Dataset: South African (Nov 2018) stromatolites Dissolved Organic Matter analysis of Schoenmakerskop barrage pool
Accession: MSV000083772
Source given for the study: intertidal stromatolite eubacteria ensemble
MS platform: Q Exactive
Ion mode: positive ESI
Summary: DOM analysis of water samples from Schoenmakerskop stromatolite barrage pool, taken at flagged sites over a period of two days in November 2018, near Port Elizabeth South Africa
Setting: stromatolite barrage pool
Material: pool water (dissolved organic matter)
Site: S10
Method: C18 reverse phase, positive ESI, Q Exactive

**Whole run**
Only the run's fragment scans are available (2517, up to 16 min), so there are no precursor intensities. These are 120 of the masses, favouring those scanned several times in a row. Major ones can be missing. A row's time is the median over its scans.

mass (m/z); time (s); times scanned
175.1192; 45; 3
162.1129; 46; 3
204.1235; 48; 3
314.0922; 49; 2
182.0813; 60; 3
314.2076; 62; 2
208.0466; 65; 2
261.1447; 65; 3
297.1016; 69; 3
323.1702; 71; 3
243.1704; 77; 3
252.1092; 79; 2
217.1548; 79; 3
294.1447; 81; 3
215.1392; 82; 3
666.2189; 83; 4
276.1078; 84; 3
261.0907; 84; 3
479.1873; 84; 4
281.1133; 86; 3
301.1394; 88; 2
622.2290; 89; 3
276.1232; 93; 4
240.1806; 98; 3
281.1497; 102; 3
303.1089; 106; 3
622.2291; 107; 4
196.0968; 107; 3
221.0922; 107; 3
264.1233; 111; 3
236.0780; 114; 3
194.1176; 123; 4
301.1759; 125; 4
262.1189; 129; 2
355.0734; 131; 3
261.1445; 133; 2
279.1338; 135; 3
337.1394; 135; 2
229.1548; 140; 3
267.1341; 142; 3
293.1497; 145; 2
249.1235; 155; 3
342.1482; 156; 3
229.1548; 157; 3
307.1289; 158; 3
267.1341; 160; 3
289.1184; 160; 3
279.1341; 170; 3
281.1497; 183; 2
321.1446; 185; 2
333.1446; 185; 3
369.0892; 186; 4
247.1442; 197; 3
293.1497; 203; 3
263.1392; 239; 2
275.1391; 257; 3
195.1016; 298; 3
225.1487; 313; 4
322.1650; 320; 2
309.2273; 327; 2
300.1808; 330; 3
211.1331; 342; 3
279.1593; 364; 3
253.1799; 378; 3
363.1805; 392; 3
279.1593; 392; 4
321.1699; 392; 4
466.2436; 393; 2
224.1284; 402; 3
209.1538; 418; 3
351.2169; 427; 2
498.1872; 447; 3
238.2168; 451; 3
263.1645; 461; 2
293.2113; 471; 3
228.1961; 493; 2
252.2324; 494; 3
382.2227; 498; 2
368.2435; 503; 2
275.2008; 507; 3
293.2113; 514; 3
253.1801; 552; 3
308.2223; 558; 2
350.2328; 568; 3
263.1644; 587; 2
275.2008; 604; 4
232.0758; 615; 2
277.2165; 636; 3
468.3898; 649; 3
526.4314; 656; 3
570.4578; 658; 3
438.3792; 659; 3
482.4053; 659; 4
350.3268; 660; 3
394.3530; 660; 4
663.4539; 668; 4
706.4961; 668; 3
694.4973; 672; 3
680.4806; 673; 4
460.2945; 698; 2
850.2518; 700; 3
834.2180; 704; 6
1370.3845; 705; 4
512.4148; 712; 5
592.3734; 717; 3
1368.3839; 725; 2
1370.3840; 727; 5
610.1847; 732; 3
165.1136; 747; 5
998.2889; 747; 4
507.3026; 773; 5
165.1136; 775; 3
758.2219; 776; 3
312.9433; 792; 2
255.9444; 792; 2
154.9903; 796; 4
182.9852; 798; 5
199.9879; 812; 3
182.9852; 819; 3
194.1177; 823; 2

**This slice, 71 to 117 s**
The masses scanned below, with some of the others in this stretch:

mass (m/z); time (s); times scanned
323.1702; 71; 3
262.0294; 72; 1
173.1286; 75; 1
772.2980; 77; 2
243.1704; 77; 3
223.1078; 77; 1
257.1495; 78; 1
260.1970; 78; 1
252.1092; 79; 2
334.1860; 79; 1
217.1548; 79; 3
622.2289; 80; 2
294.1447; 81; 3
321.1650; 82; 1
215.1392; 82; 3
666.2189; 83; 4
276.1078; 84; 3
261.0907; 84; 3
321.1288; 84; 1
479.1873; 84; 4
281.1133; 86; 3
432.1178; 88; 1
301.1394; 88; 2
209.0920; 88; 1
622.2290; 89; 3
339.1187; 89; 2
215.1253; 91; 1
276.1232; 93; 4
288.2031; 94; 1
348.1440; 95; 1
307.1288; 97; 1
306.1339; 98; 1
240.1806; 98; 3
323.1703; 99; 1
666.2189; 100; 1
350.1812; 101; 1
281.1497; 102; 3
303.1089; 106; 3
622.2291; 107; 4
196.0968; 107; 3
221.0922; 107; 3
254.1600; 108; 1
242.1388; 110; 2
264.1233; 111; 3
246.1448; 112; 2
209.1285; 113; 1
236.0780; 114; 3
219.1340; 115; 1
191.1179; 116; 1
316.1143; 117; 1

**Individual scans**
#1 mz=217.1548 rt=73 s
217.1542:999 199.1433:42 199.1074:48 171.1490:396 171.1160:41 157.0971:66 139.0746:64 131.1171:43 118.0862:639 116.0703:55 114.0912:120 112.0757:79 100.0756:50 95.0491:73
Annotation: Ion C10H21N2O3+, likely [M+H]+ of C10H20N2O3; structure open. Confidence 0.89. Likely class: Carboxylic acids and derivatives.
Peak assignments:
- 95.0491 C6H7O+
- 100.0756 C5H10NO+
- 112.0757 C6H10NO+
- 114.0912 C6H12NO+
- 116.0703 C5H10NO2+
- 118.0862 C5H12NO2+ (loss of C5H9NO)
- 131.1171 C6H15N2O+ (loss of C4H6O2)
- 139.0746 C8H11O2+
- 157.0971 C7H13N2O2+ (loss of C3H8O)
- 171.1490 C9H19N2O+ (loss of CH2O2)
- 199.1433 C10H19N2O2+ (loss of H2O)
- 217.1542 C10H21N2O3+ (precursor)

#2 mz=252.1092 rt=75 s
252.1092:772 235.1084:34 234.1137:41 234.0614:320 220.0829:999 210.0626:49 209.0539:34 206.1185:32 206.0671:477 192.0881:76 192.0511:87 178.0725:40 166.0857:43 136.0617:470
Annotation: Ion C10H14N5O3+, likely [M+H]+ of C10H13N5O3; structure open. Confidence 0.75.
Peak assignments:
- 136.0617 C5H6N5+
- 178.0725 C7H8N5O+ (loss of C3H6O2)
- 192.0511 C7H6N5O2+ (loss of C3H8O)
- 192.0881 C8H10N5O+ (loss of C2H4O2)
- 206.0671 C8H8N5O2+ (loss of C2H6O)
- 210.0626 C7H8N5O3+ (loss of C3H6)
- 220.0829 C9H10N5O2+ (loss of CH4O)
- 252.1092 C10H14N5O3+ (precursor)
Chance of each structure for C10H13N5O3 [M+H]+:
- Deoxyadenosine, Nc1ncnc2c1ncn2C1CC(O)C(CO)O1 (0.20)
- cordycepin, Nc1ncnc2c1ncn2C1OC(CO)CC1O (0.11)
- 5'-deoxyadenosine, CC1OC(n2cnc3c(N)ncnc32)C(O)C1O (0.05)
- Oxetanocin A, Nc1ncnc2c1ncn2C1OC(CO)C1CO (0.05)
- other (0.59)

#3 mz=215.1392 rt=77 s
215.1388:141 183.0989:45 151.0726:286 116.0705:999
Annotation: Ion C10H19N2O3+, likely [M+H]+ of C10H18N2O3; structure open. Confidence 0.91. Likely class: Carboxylic acids and derivatives.
Peak assignments:
- 116.0705 C5H10NO2+ (loss of C5H9NO)
- 215.1388 C10H19N2O3+ (precursor)
Chance of each structure for C10H18N2O3 [M+H]+:
- Valylproline, CC(C)C(N)C(=O)N1CCCC1C(=O)O (0.15)
- other (0.85)

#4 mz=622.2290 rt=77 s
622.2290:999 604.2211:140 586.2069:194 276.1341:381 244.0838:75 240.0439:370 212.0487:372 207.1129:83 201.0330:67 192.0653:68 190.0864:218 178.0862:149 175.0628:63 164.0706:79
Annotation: The ion is best explained as C29H35F3N5O5S+.
Peak assignments:
- 164.0706 C9H10NO2+
- 178.0862 C10H12NO2+
- 207.1129 C11H15N2O2+
- 586.2069 C29H32F2N4O5S+•
- 604.2211 C29H33F3N5O4S+ (loss of H2O)
- 622.2290 C29H35F3N5O5S+ (precursor)

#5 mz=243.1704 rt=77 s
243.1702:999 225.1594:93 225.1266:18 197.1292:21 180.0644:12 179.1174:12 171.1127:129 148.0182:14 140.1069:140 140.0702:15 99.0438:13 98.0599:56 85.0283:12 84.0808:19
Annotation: The ion is C12H23N2O3+. Confidence 0.98.
Peak assignments:
- 84.0808 C5H10N+
- 85.0283 C4H5O2+
- 98.0599 C5H8NO+
- 99.0438 C5H7O2+
- 140.0702 C7H10NO2+
- 140.1069 C8H14NO+
- 171.1127 C8H15N2O2+ (loss of C4H8O)
- 179.1174 C10H15N2O+
- 197.1292 C10H17N2O2+ (loss of C2H6O)
- 225.1594 C12H21N2O2+ (loss of H2O)
- 243.1702 C12H23N2O3+ (precursor)

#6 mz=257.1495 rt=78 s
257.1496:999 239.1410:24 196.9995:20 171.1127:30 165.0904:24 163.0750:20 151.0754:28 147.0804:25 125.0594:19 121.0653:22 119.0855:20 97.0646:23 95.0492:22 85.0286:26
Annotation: Ion formula probably C12H21N2O4+. A better scan would help confirm this. Confidence 0.75.
Peak assignments:
- 85.0286 C4H5O2+
- 95.0492 C6H7O+
- 97.0646 C6H9O+
- 119.0855 C9H11+
- 121.0653 C8H9O+
- 125.0594 C7H9O2+
- 147.0804 C10H11O+
- 151.0754 C9H11O2+
- 163.0750 C10H11O2+
- 165.0904 C10H13O2+ (loss of C2H8N2O2)
- 171.1127 C8H15N2O2+ (loss of C4H6O2)
- 257.1496 C12H21N2O4+ (precursor)

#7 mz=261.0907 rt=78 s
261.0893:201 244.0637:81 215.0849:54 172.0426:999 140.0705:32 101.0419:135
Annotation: Ion C10H17N2O4S+, likely [M+H]+ of C10H16N2O4S; structure open. Confidence 0.93.
Peak assignments:
- 101.0419 C5H9S+
- 172.0426 C7H10NO2S+ (loss of C3H7NO2)
- 215.0849 C9H15N2O2S+ (loss of CH2O2)
- 244.0637 C10H14NO4S+ (loss of NH3)
- 261.0893 C10H17N2O4S+ (precursor)

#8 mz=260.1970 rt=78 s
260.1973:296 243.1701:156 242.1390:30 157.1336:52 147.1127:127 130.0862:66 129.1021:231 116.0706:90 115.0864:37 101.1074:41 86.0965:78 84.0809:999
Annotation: C12H25N3O3, [M+H]+: H-Lys-Leu-OH or an isomer (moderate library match). CC(C)CC(NC(=O)C(N)CCCCN)C(=O)O Alternative with the same formula: Lysyl-Isoleucine (CCC(C)C(NC(=O)C(N)CCCCN)C(=O)O).
Peak assignments:
- 84.0809 C5H10N+
- 86.0965 C5H12N+
- 101.1074 C5H13N2+
- 129.1021 C6H13N2O+
- 130.0862 C6H12NO2+
- 147.1127 C6H15N2O2+
- 243.1701 C12H23N2O3+ (loss of NH3)
- 260.1973 C12H26N3O3+ (precursor)

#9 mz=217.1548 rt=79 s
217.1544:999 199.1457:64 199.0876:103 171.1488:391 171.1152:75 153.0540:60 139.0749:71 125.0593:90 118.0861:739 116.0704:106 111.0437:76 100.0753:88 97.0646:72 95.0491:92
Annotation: Ion C10H21N2O3+, likely [M+H]+ of C10H20N2O3; structure open. Confidence 0.96.
Peak assignments:
- 95.0491 C6H7O+
- 97.0646 C6H9O+
- 100.0753 C5H10NO+
- 111.0437 C6H7O2+
- 116.0704 C5H10NO2+
- 118.0861 C5H12NO2+ (loss of C5H9NO)
- 125.0593 C7H9O2+
- 139.0749 C8H11O2+
- 171.1488 C9H19N2O+ (loss of CH2O2)
- 217.1544 C10H21N2O3+ (precursor)

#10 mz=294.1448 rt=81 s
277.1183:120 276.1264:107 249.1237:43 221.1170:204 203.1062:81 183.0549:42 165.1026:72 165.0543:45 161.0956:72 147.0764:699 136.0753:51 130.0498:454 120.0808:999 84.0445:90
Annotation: Tentative: Phe-Gln (C14H19N3O4, [M+H]+), NC(=O)CCC(NC(=O)C(N)Cc1ccccc1)C(=O)O, or a close isomer.
Peak assignments:
- 84.0445 C4H6NO+
- 120.0808 C8H10N+
- 130.0498 C5H8NO3+
- 147.0764 C5H11N2O3+
- 165.1026 C9H13N2O+
- 249.1237 C13H17N2O3+ (loss of CH3NO)
- 277.1183 C14H17N2O4+ (loss of NH3)

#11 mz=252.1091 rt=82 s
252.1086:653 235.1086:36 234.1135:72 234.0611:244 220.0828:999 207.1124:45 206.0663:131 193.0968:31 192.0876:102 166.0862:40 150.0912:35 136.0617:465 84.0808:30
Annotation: Ion C10H14N5O3+, likely [M+H]+ of C10H13N5O3; structure open. Confidence 0.76.
Peak assignments:
- 136.0617 C5H6N5+
- 192.0876 C8H10N5O+ (loss of C2H4O2)
- 206.0663 C8H8N5O2+ (loss of C2H6O)
- 220.0828 C9H10N5O2+ (loss of CH4O)
- 252.1086 C10H14N5O3+ (precursor)
Chance of each structure for C10H13N5O3 [M+H]+:
- Deoxyadenosine, Nc1ncnc2c1ncn2C1CC(O)C(CO)O1 (0.20)
- cordycepin, Nc1ncnc2c1ncn2C1OC(CO)CC1O (0.11)
- 5'-deoxyadenosine, CC1OC(n2cnc3c(N)ncnc32)C(O)C1O (0.05)
- Oxetanocin A, Nc1ncnc2c1ncn2C1OC(CO)C1CO (0.05)
- other (0.59)

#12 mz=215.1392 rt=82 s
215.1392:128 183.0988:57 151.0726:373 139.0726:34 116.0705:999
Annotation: Ion C10H19N2O3+, likely [M+H]+ of C10H18N2O3; structure open. Confidence 0.86.
Peak assignments:
- 116.0705 C5H10NO2+ (loss of C5H9NO)
- 215.1392 C10H19N2O3+ (precursor)
Chance of each structure for C10H18N2O3 [M+H]+:
- 1-[2-(propan-2-ylamino)acetyl]pyrrolidine-2-carboxylic acid, CC(C)NCC(=O)N1CCCC1C(=O)O (0.08)
- Valylproline, CC(C)C(N)C(=O)N1CCCC1C(=O)O (0.05)
- other (0.87)

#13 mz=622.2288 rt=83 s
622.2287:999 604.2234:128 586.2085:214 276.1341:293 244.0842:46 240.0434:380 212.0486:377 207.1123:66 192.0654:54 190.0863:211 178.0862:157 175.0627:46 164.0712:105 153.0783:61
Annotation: Losses from the precursor: 2 H2O to 586.2085. Formula: undetermined. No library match.

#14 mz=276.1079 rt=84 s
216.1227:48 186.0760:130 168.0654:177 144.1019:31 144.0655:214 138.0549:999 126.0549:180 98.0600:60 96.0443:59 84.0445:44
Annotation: The ion is C11H18NO7+. Confidence 1.00.
Peak assignments:
- 84.0445 C4H6NO+
- 96.0443 C5H6NO+
- 98.0600 C5H8NO+
- 126.0549 C6H8NO2+
- 138.0549 C7H8NO2+
- 144.0655 C6H10NO3+
- 168.0654 C8H10NO3+
- 186.0760 C8H12NO4+ (loss of C3H6O3)

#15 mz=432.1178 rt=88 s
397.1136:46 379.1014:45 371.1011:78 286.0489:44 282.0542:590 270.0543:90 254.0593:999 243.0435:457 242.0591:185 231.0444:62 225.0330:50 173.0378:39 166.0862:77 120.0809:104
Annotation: Reads as iron adduct ion (FeC16H28N2O8+). Confidence 0.56.

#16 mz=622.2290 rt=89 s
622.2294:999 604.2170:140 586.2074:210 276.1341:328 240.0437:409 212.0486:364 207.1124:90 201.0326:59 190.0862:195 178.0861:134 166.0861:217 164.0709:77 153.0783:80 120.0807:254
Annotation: Level 4: C30H36F3N3O6P+.
Peak assignments:
- 120.0807 C8H10N+
- 166.0861 C9H12NO2+
- 178.0861 C10H12NO2+
- 190.0862 C11H12NO2+
- 207.1124 C11H15N2O2+
- 586.2074 C30H32F3N3O4P+ (loss of 2 H2O)
- 604.2170 C30H34F3N3O5P+ (loss of H2O)
- 622.2294 C30H36F3N3O6P+ (precursor)

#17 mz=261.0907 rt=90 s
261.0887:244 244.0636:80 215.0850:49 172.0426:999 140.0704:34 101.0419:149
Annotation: Ion C10H17N2O4S+, likely [M+H]+ of C10H16N2O4S; structure open. Confidence 0.93.
Peak assignments:
- 101.0419 C5H9S+
- 172.0426 C7H10NO2S+ (loss of C3H7NO2)
- 215.0850 C9H15N2O2S+ (loss of CH2O2)
- 244.0636 C10H14NO4S+ (loss of NH3)
- 261.0887 C10H17N2O4S+ (precursor)

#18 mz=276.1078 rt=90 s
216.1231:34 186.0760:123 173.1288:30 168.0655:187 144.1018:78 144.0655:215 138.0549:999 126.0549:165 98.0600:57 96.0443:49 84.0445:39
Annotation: The ion is C11H18NO7+. Confidence 1.00.
Peak assignments:
- 96.0443 C5H6NO+
- 98.0600 C5H8NO+
- 126.0549 C6H8NO2+
- 138.0549 C7H8NO2+
- 144.0655 C6H10NO3+
- 144.1018 C7H14NO2+
- 168.0655 C8H10NO3+
- 186.0760 C8H12NO4+ (loss of C3H6O3)

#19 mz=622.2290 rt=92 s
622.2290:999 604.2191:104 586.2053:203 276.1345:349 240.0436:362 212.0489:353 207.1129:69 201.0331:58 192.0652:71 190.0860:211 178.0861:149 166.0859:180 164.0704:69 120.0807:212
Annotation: The ion is best explained as C30H36F3N3O6P+.
Peak assignments:
- 120.0807 C8H10N+
- 164.0704 C9H10NO2+
- 166.0859 C9H12NO2+
- 178.0861 C10H12NO2+
- 190.0860 C11H12NO2+
- 192.0652 C10H10NO3+
- 207.1129 C11H15N2O2+
- 586.2053 C30H33F2N2O6P+•
- 604.2191 C30H34F3N3O5P+ (loss of H2O)
- 622.2290 C30H36F3N3O6P+ (precursor)

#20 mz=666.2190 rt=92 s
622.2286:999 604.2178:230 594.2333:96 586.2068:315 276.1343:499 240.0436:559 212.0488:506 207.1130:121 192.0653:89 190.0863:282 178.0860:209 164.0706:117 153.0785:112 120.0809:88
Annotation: Losses from the precursor: CO2 to 622.2286. Low-mass fragments fit 120.0809 C8H10N+. Formula: undetermined. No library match.

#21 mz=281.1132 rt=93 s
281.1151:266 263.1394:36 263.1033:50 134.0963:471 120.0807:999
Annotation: Likely H-phe-asp-oh, NC(Cc1ccccc1)C(=O)NC(CC(=O)O)C(=O)O or a close isomer (C13H16N2O5, [M+H]+). Confidence 0.71. Likely class: Carboxylic acids and derivatives.
Peak assignments:
- 120.0807 C8H10N+
- 134.0963 C9H12N+
- 263.1033 C13H15N2O4+ (loss of H2O)
- 281.1151 C13H17N2O5+ (precursor)

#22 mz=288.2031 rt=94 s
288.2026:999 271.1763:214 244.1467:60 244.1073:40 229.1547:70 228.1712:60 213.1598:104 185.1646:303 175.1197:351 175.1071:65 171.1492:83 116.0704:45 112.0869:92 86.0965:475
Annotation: Ion C12H26N5O3+, likely [M+H]+ of C12H25N5O3; structure open. Confidence 0.94. Likely class: Carboxylic acids and derivatives.
Peak assignments:
- 86.0965 C5H12N+
- 112.0869 C5H10N3+
- 116.0704 C5H10NO2+
- 171.1492 C9H19N2O+
- 175.1071 C7H15N2O3+
- 175.1197 C6H15N4O2+
- 185.1646 C10H21N2O+
- 213.1598 C11H21N2O2+ (loss of CH5N3O)
- 228.1712 C11H22N3O2+ (loss of CH4N2O)
- 229.1547 C11H21N2O3+ (loss of CH5N3)
- 271.1763 C12H23N4O3+ (loss of NH3)
- 288.2026 C12H26N5O3+ (precursor)
Chance of each structure for C12H25N5O3 [M+H]+:
- LR dipeptide, CC(C)CC(N)C(=O)NC(CCCN=C(N)N)C(=O)O (0.24)
- isoleucylarginine, CCC(C)C(N)C(=O)NC(CCCN=C(N)N)C(=O)O (0.13)
- other (0.63)

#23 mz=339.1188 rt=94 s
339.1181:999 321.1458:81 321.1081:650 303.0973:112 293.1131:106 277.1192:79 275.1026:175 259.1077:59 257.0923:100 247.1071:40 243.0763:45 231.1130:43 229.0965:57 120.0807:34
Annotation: Ion C15H19N2O7+, likely [M+H]+ of C15H18N2O7; structure open. Confidence 0.70.
Peak assignments:
- 120.0807 C8H10N+
- 229.0965 C13H13N2O2+
- 231.1130 C13H15N2O2+
- 243.0763 C13H11N2O3+
- 247.1071 C13H15N2O3+ (loss of C2H4O4)
- 257.0923 C14H13N2O3+
- 259.1077 C14H15N2O3+ (loss of CH4O4)
- 275.1026 C14H15N2O4+ (loss of CH2O2 + H2O)
- 277.1192 C14H17N2O4+ (loss of CH2O3)
- 293.1131 C14H17N2O5+ (loss of CH2O2)
- 303.0973 C15H15N2O5+ (loss of 2 H2O)
- 321.1081 C15H17N2O6+ (loss of H2O)
- 339.1181 C15H19N2O7+ (precursor)

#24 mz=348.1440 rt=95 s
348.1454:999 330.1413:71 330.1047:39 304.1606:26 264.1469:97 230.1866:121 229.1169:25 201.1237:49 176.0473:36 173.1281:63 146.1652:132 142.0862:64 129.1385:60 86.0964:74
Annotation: Low-mass fragments fit 173.1281 C8H17N2O2+, 146.1652 C7H20N3+, 142.0862 C7H12NO2+, 129.1385 C7H17N2+, 86.0964 C5H12N+. Commonly read as 86.0964 (leucine or isoleucine immonium), though other structures fit. Formula: undetermined. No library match.

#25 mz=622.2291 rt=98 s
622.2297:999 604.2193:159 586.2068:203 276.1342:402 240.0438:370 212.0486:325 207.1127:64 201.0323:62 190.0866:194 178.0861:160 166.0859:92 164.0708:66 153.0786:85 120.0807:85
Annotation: The ion is best explained as C30H36F3N3O6P+.
Peak assignments:
- 120.0807 C8H10N+
- 166.0859 C9H12NO2+
- 178.0861 C10H12NO2+
- 207.1127 C11H15N2O2+
- 586.2068 C30H32F3N3O4P+ (loss of 2 H2O)
- 604.2193 C30H34F3N3O5P+ (loss of H2O)
- 622.2297 C30H36F3N3O6P+ (precursor)

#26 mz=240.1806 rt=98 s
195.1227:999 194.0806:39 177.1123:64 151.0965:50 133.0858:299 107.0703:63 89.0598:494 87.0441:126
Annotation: Ion C10H26NO5+, likely [M+NH4]+ of C10H22O5; structure open. Confidence 0.94.
Peak assignments:
- 87.0441 C4H7O2+
- 89.0598 C4H9O2+
- 107.0703 C4H11O3+
- 151.0965 C6H15O4+ (loss of C4H11NO)
- 177.1123 C8H17O4+
- 195.1227 C8H19O5+ (loss of C2H7N)
Chance of each structure for C10H22O5 [M+NH4]+:
- 3,6,9,12-Tetraoxatetradecan-1-ol, CCOCCOCCOCCOCCO (0.43)
- other (0.57)

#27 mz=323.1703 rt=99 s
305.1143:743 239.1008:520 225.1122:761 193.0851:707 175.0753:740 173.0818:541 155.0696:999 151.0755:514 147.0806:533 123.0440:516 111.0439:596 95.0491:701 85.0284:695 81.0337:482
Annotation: Low-mass fragments fit 173.0818 C9H9N4+, 123.0440 C7H7O2+, 111.0439 C6H7O2+, 95.0491 C6H7O+, 85.0284 C4H5O2+, 81.0337 C5H5O+. Formula: undetermined. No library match.

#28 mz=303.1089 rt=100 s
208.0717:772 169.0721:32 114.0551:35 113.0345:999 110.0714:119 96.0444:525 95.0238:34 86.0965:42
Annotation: Level 4: C14H14N4O4 | [M+H]+.
Peak assignments:
- 96.0444 C5H6NO+
- 110.0714 C5H8N3+
- 113.0345 C4H5N2O2+
- 208.0717 C9H10N3O3+ (loss of C5H5NO)

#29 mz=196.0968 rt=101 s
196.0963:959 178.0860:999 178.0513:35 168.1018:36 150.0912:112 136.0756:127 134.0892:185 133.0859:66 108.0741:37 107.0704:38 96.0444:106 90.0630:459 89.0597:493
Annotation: Ion C10H14NO3+, likely [M+H]+ of C10H13NO3; structure open. Confidence 0.88.
Peak assignments:
- 89.0597 C4H9O2+
- 96.0444 C5H6NO+
- 136.0756 C8H10NO+ (loss of C2H4O2)
- 150.0912 C9H12NO+ (loss of CH2O2)
- 178.0860 C10H12NO2+ (loss of H2O)
- 196.0963 C10H14NO3+ (precursor)

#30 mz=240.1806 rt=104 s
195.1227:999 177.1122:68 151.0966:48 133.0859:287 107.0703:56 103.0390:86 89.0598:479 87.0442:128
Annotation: Ion C10H26NO5+, likely [M+NH4]+ of C10H22O5; structure open. Confidence 0.94.
Peak assignments:
- 87.0442 C4H7O2+
- 89.0598 C4H9O2+
- 103.0390 C4H7O3+
- 107.0703 C4H11O3+
- 151.0966 C6H15O4+ (loss of C4H11NO)
- 177.1122 C8H17O4+
- 195.1227 C8H19O5+ (loss of C2H7N)
Chance of each structure for C10H22O5 [M+NH4]+:
- 3,6,9,12-Tetraoxatetradecan-1-ol, CCOCCOCCOCCOCCO (0.43)
- other (0.57)

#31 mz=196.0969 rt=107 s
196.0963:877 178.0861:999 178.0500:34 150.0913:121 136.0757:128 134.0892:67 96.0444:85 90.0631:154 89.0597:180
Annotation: Ion C10H14NO3+, likely [M+H]+ of C10H13NO3; structure open. Confidence 0.88.
Peak assignments:
- 89.0597 C4H9O2+
- 96.0444 C5H6NO+
- 136.0757 C8H10NO+ (loss of C2H4O2)
- 150.0913 C9H12NO+ (loss of CH2O2)
- 178.0861 C10H12NO2+ (loss of H2O)
- 196.0963 C10H14NO3+ (precursor)

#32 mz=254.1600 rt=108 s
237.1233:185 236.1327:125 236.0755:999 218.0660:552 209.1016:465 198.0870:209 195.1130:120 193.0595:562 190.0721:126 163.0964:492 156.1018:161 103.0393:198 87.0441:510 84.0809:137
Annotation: Losses from the precursor: C2H7N to 209.1016, C3H9NO2 to 163.0964. Low-mass fragments fit 163.0964 C7H15O4+. Formula: undetermined. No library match.

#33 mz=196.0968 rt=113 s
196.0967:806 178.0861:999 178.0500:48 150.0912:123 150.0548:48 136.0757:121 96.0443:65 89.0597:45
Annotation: Ion C10H14NO3+, likely [M+H]+ of C10H13NO3; structure open. Confidence 0.85.
Peak assignments:
- 89.0597 C4H9O2+
- 96.0443 C5H6NO+
- 136.0757 C8H10NO+ (loss of C2H4O2)
- 150.0548 C8H8NO2+ (loss of C2H6O)
- 150.0912 C9H12NO+ (loss of CH2O2)
- 178.0861 C10H12NO2+ (loss of H2O)
- 196.0967 C10H14NO3+ (precursor)

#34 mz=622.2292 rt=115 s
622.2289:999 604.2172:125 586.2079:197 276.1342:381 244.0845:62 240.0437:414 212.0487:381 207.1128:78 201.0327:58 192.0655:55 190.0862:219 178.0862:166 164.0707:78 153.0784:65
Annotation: Formula only (level 4): C30H35F3N3O6P, [M+H]+.
Peak assignments:
- 164.0707 C9H10NO2+
- 178.0862 C10H12NO2+
- 190.0862 C11H12NO2+
- 192.0655 C10H10NO3+
- 207.1128 C11H15N2O2+
- 244.0845 C9H15N3O3P+
- 586.2079 C30H32F3N3O4P+ (loss of 2 H2O)
- 604.2172 C30H34F3N3O5P+ (loss of H2O)
- 622.2289 C30H36F3N3O6P+ (precursor)

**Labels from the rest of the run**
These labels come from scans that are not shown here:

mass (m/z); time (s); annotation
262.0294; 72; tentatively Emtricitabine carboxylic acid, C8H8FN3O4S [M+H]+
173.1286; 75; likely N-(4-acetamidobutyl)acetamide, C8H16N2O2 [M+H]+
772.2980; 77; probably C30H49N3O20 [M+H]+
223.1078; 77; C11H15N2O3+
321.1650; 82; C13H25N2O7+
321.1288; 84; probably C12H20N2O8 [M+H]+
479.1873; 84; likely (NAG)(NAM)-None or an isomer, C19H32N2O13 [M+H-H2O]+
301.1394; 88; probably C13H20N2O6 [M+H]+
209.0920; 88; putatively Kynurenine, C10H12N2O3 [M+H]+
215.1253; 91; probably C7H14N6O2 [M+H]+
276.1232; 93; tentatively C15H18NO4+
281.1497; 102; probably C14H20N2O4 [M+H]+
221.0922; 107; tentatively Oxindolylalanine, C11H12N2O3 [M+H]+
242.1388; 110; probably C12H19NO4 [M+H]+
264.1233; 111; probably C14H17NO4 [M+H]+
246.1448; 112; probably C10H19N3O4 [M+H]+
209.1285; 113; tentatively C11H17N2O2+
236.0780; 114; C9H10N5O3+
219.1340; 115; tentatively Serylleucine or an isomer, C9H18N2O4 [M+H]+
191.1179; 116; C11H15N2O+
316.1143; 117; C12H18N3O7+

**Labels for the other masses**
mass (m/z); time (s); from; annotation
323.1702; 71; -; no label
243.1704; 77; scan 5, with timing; probably [M+H-NH3]+ of the molecule that gives 260.1970 (tentatively H-Lys-Leu-OH or an isomer)
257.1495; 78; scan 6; tentatively C12H21N2O4+
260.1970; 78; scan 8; tentatively H-Lys-Leu-OH or an isomer, C12H25N3O3 [M+H]+
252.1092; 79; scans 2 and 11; probably C10H13N5O3 [M+H]+
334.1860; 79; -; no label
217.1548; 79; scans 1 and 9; probably C10H20N2O3 [M+H]+
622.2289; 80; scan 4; C29H35F3N5O5S+
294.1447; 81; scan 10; tentatively Phe-Gln or an isomer, C14H19N3O4 [M+H]+
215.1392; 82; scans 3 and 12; probably C10H18N2O3 [M+H]+
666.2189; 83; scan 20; no label
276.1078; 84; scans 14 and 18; C11H18NO7+
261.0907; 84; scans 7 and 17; probably C10H16N2O4S [M+H]+
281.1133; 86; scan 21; likely H-phe-asp-oh or an isomer, C13H16N2O5 [M+H]+
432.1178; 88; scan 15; probably an iron adduct ion
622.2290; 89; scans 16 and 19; C30H36F3N3O6P+
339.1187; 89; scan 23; probably C15H18N2O7 [M+H]+
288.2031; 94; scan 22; probably C12H25N5O3 [M+H]+
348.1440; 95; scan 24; no label
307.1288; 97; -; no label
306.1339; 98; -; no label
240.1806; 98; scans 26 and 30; probably C10H22O5 [M+NH4]+
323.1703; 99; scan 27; no label
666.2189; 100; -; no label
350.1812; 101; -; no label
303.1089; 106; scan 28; probably C14H14N4O4 [M+H]+
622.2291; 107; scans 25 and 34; probably C30H35F3N3O6P [M+H]+
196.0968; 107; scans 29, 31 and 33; probably C10H13NO3 [M+H]+
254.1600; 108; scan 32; no label

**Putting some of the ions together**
- At 78 s, 2 masses probably come from one molecule, tentatively H-Lys-Leu-OH or an isomer (C12H25N3O3): 260.1970 [M+H]+ and 243.1704 [M+H-NH3]+.